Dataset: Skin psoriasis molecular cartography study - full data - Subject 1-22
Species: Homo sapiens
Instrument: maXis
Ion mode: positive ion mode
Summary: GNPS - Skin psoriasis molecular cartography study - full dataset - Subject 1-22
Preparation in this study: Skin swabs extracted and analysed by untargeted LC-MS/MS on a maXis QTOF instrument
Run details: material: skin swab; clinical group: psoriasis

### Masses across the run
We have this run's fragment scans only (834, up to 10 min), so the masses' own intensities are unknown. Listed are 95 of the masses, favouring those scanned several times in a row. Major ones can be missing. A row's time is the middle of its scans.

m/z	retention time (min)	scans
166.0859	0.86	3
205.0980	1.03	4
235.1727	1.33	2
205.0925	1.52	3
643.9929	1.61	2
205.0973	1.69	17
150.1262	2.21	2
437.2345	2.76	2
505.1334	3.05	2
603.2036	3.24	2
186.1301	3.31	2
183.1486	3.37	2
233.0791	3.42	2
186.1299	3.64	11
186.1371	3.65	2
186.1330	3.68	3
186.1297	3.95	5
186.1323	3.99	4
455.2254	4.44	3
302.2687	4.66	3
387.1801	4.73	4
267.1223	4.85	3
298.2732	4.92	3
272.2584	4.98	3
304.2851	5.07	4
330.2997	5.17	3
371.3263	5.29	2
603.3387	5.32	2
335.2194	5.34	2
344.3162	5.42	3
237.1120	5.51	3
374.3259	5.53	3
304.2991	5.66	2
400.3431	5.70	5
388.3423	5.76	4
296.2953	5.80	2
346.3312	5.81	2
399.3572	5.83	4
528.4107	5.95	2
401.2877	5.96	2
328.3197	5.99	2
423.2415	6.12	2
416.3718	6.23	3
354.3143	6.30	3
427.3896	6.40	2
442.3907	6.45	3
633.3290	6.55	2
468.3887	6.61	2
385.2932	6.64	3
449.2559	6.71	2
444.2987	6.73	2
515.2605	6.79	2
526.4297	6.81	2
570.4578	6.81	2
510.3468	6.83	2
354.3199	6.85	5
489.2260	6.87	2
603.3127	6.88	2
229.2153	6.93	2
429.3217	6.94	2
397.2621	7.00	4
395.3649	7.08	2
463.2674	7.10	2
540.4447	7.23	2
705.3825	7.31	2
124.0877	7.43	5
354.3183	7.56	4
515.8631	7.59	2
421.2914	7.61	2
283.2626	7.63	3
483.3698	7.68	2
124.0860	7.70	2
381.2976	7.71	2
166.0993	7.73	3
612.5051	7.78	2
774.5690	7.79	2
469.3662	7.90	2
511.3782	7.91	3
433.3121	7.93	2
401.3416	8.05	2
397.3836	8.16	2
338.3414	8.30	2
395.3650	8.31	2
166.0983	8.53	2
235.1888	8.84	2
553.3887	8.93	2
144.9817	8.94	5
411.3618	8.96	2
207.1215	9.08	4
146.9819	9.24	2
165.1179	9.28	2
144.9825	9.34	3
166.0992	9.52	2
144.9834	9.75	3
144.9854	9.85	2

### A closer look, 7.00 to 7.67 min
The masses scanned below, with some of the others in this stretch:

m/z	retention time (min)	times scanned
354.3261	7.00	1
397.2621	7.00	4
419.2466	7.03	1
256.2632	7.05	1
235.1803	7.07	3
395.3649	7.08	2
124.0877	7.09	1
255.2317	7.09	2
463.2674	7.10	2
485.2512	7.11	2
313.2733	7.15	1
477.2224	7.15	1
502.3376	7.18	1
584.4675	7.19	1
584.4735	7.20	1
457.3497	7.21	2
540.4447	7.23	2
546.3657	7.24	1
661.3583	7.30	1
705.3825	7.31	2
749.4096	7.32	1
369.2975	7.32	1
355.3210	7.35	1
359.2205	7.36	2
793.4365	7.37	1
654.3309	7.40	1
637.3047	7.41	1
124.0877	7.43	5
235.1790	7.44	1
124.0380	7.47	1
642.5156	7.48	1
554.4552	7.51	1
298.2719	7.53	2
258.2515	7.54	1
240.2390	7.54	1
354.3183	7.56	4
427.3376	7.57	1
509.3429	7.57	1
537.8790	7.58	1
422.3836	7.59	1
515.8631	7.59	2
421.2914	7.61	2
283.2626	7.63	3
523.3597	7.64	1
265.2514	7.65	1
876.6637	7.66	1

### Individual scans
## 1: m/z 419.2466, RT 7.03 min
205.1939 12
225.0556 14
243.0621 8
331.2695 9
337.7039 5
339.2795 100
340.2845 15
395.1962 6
Tentative composition C19H40NaO6S+. A better scan would help confirm this. Much of the strong signal is not assigned to this ion.

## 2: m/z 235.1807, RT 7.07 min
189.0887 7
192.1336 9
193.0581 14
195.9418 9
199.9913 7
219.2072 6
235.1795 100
Tentative composition C14H23N2O+. A better scan would help confirm this.

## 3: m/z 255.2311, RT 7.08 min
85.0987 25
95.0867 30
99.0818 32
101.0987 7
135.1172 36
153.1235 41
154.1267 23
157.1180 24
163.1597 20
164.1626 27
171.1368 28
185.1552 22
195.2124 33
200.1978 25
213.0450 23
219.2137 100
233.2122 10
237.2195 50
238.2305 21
Precursor loses H2O to 237.2195. Fragments with one fitting formula: 95.0867 C7H11+. No formula scored well. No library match.

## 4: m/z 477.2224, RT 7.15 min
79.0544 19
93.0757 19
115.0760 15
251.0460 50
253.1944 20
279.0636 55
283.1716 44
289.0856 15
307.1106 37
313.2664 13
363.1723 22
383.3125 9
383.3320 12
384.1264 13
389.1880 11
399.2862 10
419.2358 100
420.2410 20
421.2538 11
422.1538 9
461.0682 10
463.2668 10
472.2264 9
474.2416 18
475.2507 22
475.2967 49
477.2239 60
Fragments with one fitting formula: 115.0760 C6H11O2+, 79.0544 C6H7+. No formula scored well. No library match.

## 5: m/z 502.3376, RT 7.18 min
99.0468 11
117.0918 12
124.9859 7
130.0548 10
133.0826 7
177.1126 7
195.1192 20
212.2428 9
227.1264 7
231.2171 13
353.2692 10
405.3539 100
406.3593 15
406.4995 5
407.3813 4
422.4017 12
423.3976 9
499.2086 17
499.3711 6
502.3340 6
Tentatively CCCCCCCCCCCCCCCOCCOCCOCCOCCOS(=O)(=O)O or a related isomer (C23H48O8S, [M+NH4]+). Estimated probability 0.55. Likely class: Organic sulfuric acids and derivatives. A better scan would help confirm this.
Annotated peaks:
117.0918 C6H13O2+
177.1126 C8H17O4+
195.1192 C12H19S+
227.1264 C12H19O4+
353.2692 C21H37O4+
405.3539 C23H49O5+ (H3NO3S lost)

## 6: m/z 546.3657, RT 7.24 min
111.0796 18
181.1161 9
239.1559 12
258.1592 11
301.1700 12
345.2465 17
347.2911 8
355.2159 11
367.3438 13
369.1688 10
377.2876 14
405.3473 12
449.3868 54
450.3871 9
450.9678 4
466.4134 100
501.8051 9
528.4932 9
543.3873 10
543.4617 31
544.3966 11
Tentative composition C25H56NO9S+. A better scan would help confirm this.

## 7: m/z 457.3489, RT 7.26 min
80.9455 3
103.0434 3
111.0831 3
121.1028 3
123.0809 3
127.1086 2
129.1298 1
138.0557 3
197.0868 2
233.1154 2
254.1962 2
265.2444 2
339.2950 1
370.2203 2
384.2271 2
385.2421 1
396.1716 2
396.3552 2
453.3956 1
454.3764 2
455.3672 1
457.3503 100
Ion formula C24H50NaO6+; adduct and structure open. Another ion of the same compound would help confirm this.

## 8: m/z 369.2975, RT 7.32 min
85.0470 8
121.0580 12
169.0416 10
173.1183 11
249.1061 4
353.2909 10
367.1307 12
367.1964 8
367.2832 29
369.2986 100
Tentative composition C22H41O4+. A better scan would help confirm this.

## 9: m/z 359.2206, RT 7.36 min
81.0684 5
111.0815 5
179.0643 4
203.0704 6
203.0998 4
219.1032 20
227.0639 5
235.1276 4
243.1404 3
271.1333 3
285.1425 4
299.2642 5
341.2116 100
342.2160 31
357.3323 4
Ion C22H31O4+, likely [M+H]+ of C22H30O4; structure open. A better scan would help confirm this. Estimated probability 0.80.
Annotated peaks:
111.0815 C7H11O+
203.0704 C12H11O3+
341.2116 C22H29O3+ (H2O lost)
Possible structures for C22H30O4 [M+H]+ (probability):
0.19 Cannabidiolic acid, C=C(C)C1CCC(C)=CC1c1c(O)cc(CCCCC)c(C(=O)O)c1O
0.03 delta(9)-Tetrahydrocannabinolic acid, CCCCCc1cc2c(c(O)c1C(=O)O)C1C=C(C)CCC1C(C)(C)O2
0.78 something else

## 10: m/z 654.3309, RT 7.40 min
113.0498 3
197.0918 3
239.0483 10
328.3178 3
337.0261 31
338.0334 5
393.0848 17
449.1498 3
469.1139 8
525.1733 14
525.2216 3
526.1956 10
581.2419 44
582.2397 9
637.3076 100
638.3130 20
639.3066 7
Tentative composition C33H54NO8P2+. This spectrum alone may not be enough to confirm it. Estimated probability 0.59.
Annotated peaks:
338.0334 C14H14NO5P2+
393.0848 C15H23O8P2+
469.1139 C21H27O8P2+
581.2419 C29H43O8P2+ (C4H11N lost)
582.2397 C28H42NO8P2+ (C5H12 lost)
637.3076 C33H51O8P2+ (NH3 lost)
Possible structures for C33H50O8P2 [M+NH4]+ (probability):
0.30 CC(C)(C)c1ccc(OP2(=O)OCC3(CO2)COP(=O)(Oc2ccc(C(C)(C)C)cc2C(C)(C)C)OC3)c(C(C)(C)C)c1
0.70 something else

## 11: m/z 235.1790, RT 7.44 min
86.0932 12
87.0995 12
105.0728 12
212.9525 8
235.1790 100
Tentative composition C14H23N2O+.

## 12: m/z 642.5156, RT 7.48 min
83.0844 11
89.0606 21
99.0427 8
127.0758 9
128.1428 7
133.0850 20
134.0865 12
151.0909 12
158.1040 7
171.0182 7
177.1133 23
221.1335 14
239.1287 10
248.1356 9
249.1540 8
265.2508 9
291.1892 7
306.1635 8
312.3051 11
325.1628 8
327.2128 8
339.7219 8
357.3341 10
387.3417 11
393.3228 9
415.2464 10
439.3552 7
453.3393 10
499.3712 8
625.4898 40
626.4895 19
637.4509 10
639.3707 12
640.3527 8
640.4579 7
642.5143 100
Tentative composition C33H72NO10+.

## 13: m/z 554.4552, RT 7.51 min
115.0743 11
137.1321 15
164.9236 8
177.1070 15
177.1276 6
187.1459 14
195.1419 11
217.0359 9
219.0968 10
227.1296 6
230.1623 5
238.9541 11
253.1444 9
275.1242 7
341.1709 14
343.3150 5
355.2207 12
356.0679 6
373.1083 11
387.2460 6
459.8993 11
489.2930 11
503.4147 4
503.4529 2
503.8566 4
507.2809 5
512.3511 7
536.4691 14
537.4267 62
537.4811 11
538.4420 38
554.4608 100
Precursor loses NH3 to 537.4267. Fragments with one fitting formula: 137.1321 C10H17+. No formula scored well. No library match.

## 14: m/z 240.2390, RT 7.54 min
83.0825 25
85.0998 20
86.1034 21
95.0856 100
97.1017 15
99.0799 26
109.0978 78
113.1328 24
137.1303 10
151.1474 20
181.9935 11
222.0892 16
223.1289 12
No formula scored well. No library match.

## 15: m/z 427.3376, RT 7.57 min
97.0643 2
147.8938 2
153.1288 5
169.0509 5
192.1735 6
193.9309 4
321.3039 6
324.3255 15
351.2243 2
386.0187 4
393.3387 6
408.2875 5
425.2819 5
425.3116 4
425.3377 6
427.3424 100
Tentative composition C23H48NaO5+. Another ion of the same compound would help confirm this.

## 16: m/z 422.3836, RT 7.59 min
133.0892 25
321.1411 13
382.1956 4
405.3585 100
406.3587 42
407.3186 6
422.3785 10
Tentatively 2-[2-[2-(2-pentadecoxyethoxy)ethoxy]ethoxy]ethanol, CCCCCCCCCCCCCCCOCCOCCOCCOCCO or a related isomer (C23H48O5, [M+NH4]+). Estimated probability 0.62. Likely class: Organooxygen compounds.
Annotated peaks:
405.3585 C23H49O5+ (NH3 lost)

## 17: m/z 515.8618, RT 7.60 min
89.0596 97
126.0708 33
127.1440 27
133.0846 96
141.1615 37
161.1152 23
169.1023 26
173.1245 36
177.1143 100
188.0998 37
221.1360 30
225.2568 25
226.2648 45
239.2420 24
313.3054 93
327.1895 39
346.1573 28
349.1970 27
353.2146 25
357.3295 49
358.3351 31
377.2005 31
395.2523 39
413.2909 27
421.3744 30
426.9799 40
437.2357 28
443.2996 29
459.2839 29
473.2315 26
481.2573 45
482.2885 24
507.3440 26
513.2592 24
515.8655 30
Fragments with one fitting formula: 169.1023 C13H13+, 89.0596 C4H9O2+. No formula scored well. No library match.

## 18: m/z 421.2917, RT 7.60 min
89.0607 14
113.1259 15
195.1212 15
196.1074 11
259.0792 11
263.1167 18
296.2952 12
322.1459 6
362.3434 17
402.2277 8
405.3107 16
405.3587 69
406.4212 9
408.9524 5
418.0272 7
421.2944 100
Tentative composition C23H42NaO5+. Another ion of the same compound would help confirm this.

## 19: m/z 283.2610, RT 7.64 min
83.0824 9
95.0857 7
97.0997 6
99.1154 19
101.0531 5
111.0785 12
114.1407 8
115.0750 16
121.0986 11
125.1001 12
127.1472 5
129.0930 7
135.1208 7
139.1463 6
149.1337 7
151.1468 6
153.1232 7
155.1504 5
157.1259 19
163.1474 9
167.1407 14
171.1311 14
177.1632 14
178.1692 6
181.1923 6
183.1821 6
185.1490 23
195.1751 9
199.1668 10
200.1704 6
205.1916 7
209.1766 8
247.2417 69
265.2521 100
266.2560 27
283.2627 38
Tentative composition C18H35O2+. Estimated probability 0.63.
Annotated peaks:
95.0857 C7H11+
115.0750 C6H11O2+
127.1472 C9H19+
151.1468 C11H19+
195.1751 C13H23O+ (C5H12O lost)
247.2417 C18H31+ (2 H2O lost)
265.2521 C18H33O+ (H2O lost)
283.2627 C18H35O2+ (precursor)

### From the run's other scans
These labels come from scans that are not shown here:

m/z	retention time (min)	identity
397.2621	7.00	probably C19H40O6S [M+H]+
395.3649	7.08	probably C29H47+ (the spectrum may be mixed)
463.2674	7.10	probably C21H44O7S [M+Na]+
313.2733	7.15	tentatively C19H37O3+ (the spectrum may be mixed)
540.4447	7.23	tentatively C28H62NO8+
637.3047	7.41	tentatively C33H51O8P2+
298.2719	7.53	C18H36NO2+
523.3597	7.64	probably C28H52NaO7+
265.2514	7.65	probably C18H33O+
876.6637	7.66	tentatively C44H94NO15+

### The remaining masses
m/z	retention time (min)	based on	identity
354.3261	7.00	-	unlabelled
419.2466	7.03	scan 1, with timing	probably [M+Na]+ of the molecule that gives 397.2621 (C19H40O6S)
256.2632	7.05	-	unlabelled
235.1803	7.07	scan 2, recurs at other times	tentatively C14H23N2O+ (perhaps background, or a peak's tail)
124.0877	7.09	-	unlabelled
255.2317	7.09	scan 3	unlabelled
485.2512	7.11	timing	probably [M+2Na-H]+ of the molecule that gives 463.2674 (C21H44O7S)
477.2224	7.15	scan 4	unlabelled
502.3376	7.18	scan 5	tentatively CCCCCCCCCCCCCCCOCCOCCOCCOCCOS(=O)(=O)O or an isomer, C23H48O8S [M+NH4]+, usually a lab contaminant
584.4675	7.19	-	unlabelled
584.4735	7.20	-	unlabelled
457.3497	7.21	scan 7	probably C24H50NaO6+
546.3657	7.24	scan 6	tentatively C25H56NO9S+
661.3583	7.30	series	likely an ethoxylated polymer, one of a series 44.026 Da apart in neutral mass
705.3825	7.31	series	likely an ethoxylated polymer, one of a series 44.026 Da apart in neutral mass
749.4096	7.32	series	likely an ethoxylated polymer, one of a series 44.026 Da apart in neutral mass
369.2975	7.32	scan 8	tentatively C22H41O4+
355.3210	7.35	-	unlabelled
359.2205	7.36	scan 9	probably C22H30O4 [M+H]+
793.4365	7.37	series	likely an ethoxylated polymer, one of a series 44.026 Da apart in neutral mass
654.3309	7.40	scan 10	tentatively C33H54NO8P2+
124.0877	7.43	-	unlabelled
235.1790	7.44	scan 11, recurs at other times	tentatively C14H23N2O+ (perhaps background, or a peak's tail)
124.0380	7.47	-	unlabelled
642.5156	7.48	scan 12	tentatively C33H72NO10+
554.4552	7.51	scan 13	unlabelled
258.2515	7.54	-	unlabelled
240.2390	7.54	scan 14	unlabelled
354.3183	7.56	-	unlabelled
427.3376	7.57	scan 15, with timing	probably [M+Na]+ of the molecule that gives 422.3836 (C23H48O5), usually a lab contaminant
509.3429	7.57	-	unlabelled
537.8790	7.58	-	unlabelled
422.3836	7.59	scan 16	tentatively 2-[2-[2-(2-pentadecoxyethoxy)ethoxy]ethoxy]ethanol or an isomer, C23H48O5 [M+NH4]+, usually a lab contaminant
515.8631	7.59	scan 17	unlabelled
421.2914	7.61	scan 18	tentatively C23H42NaO5+
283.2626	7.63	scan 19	tentatively C18H35O2+

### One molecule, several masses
- At 7.00 min, 2 masses probably come from one molecule, C19H40O6S: 397.2621 [M+H]+ and 419.2466 [M+Na]+.
- At 7.10 min, 2 masses probably come from one molecule, C21H44O7S: 463.2674 [M+Na]+ and 485.2512 [M+2Na-H]+.
- At 7.59 min, 2 masses probably come from one molecule, tentatively 2-[2-[2-(2-pentadecoxyethoxy)ethoxy]ethoxy]ethanol or an isomer (C23H48O5), usually a lab contaminant: 422.3836 [M+NH4]+ and 427.3376 [M+Na]+.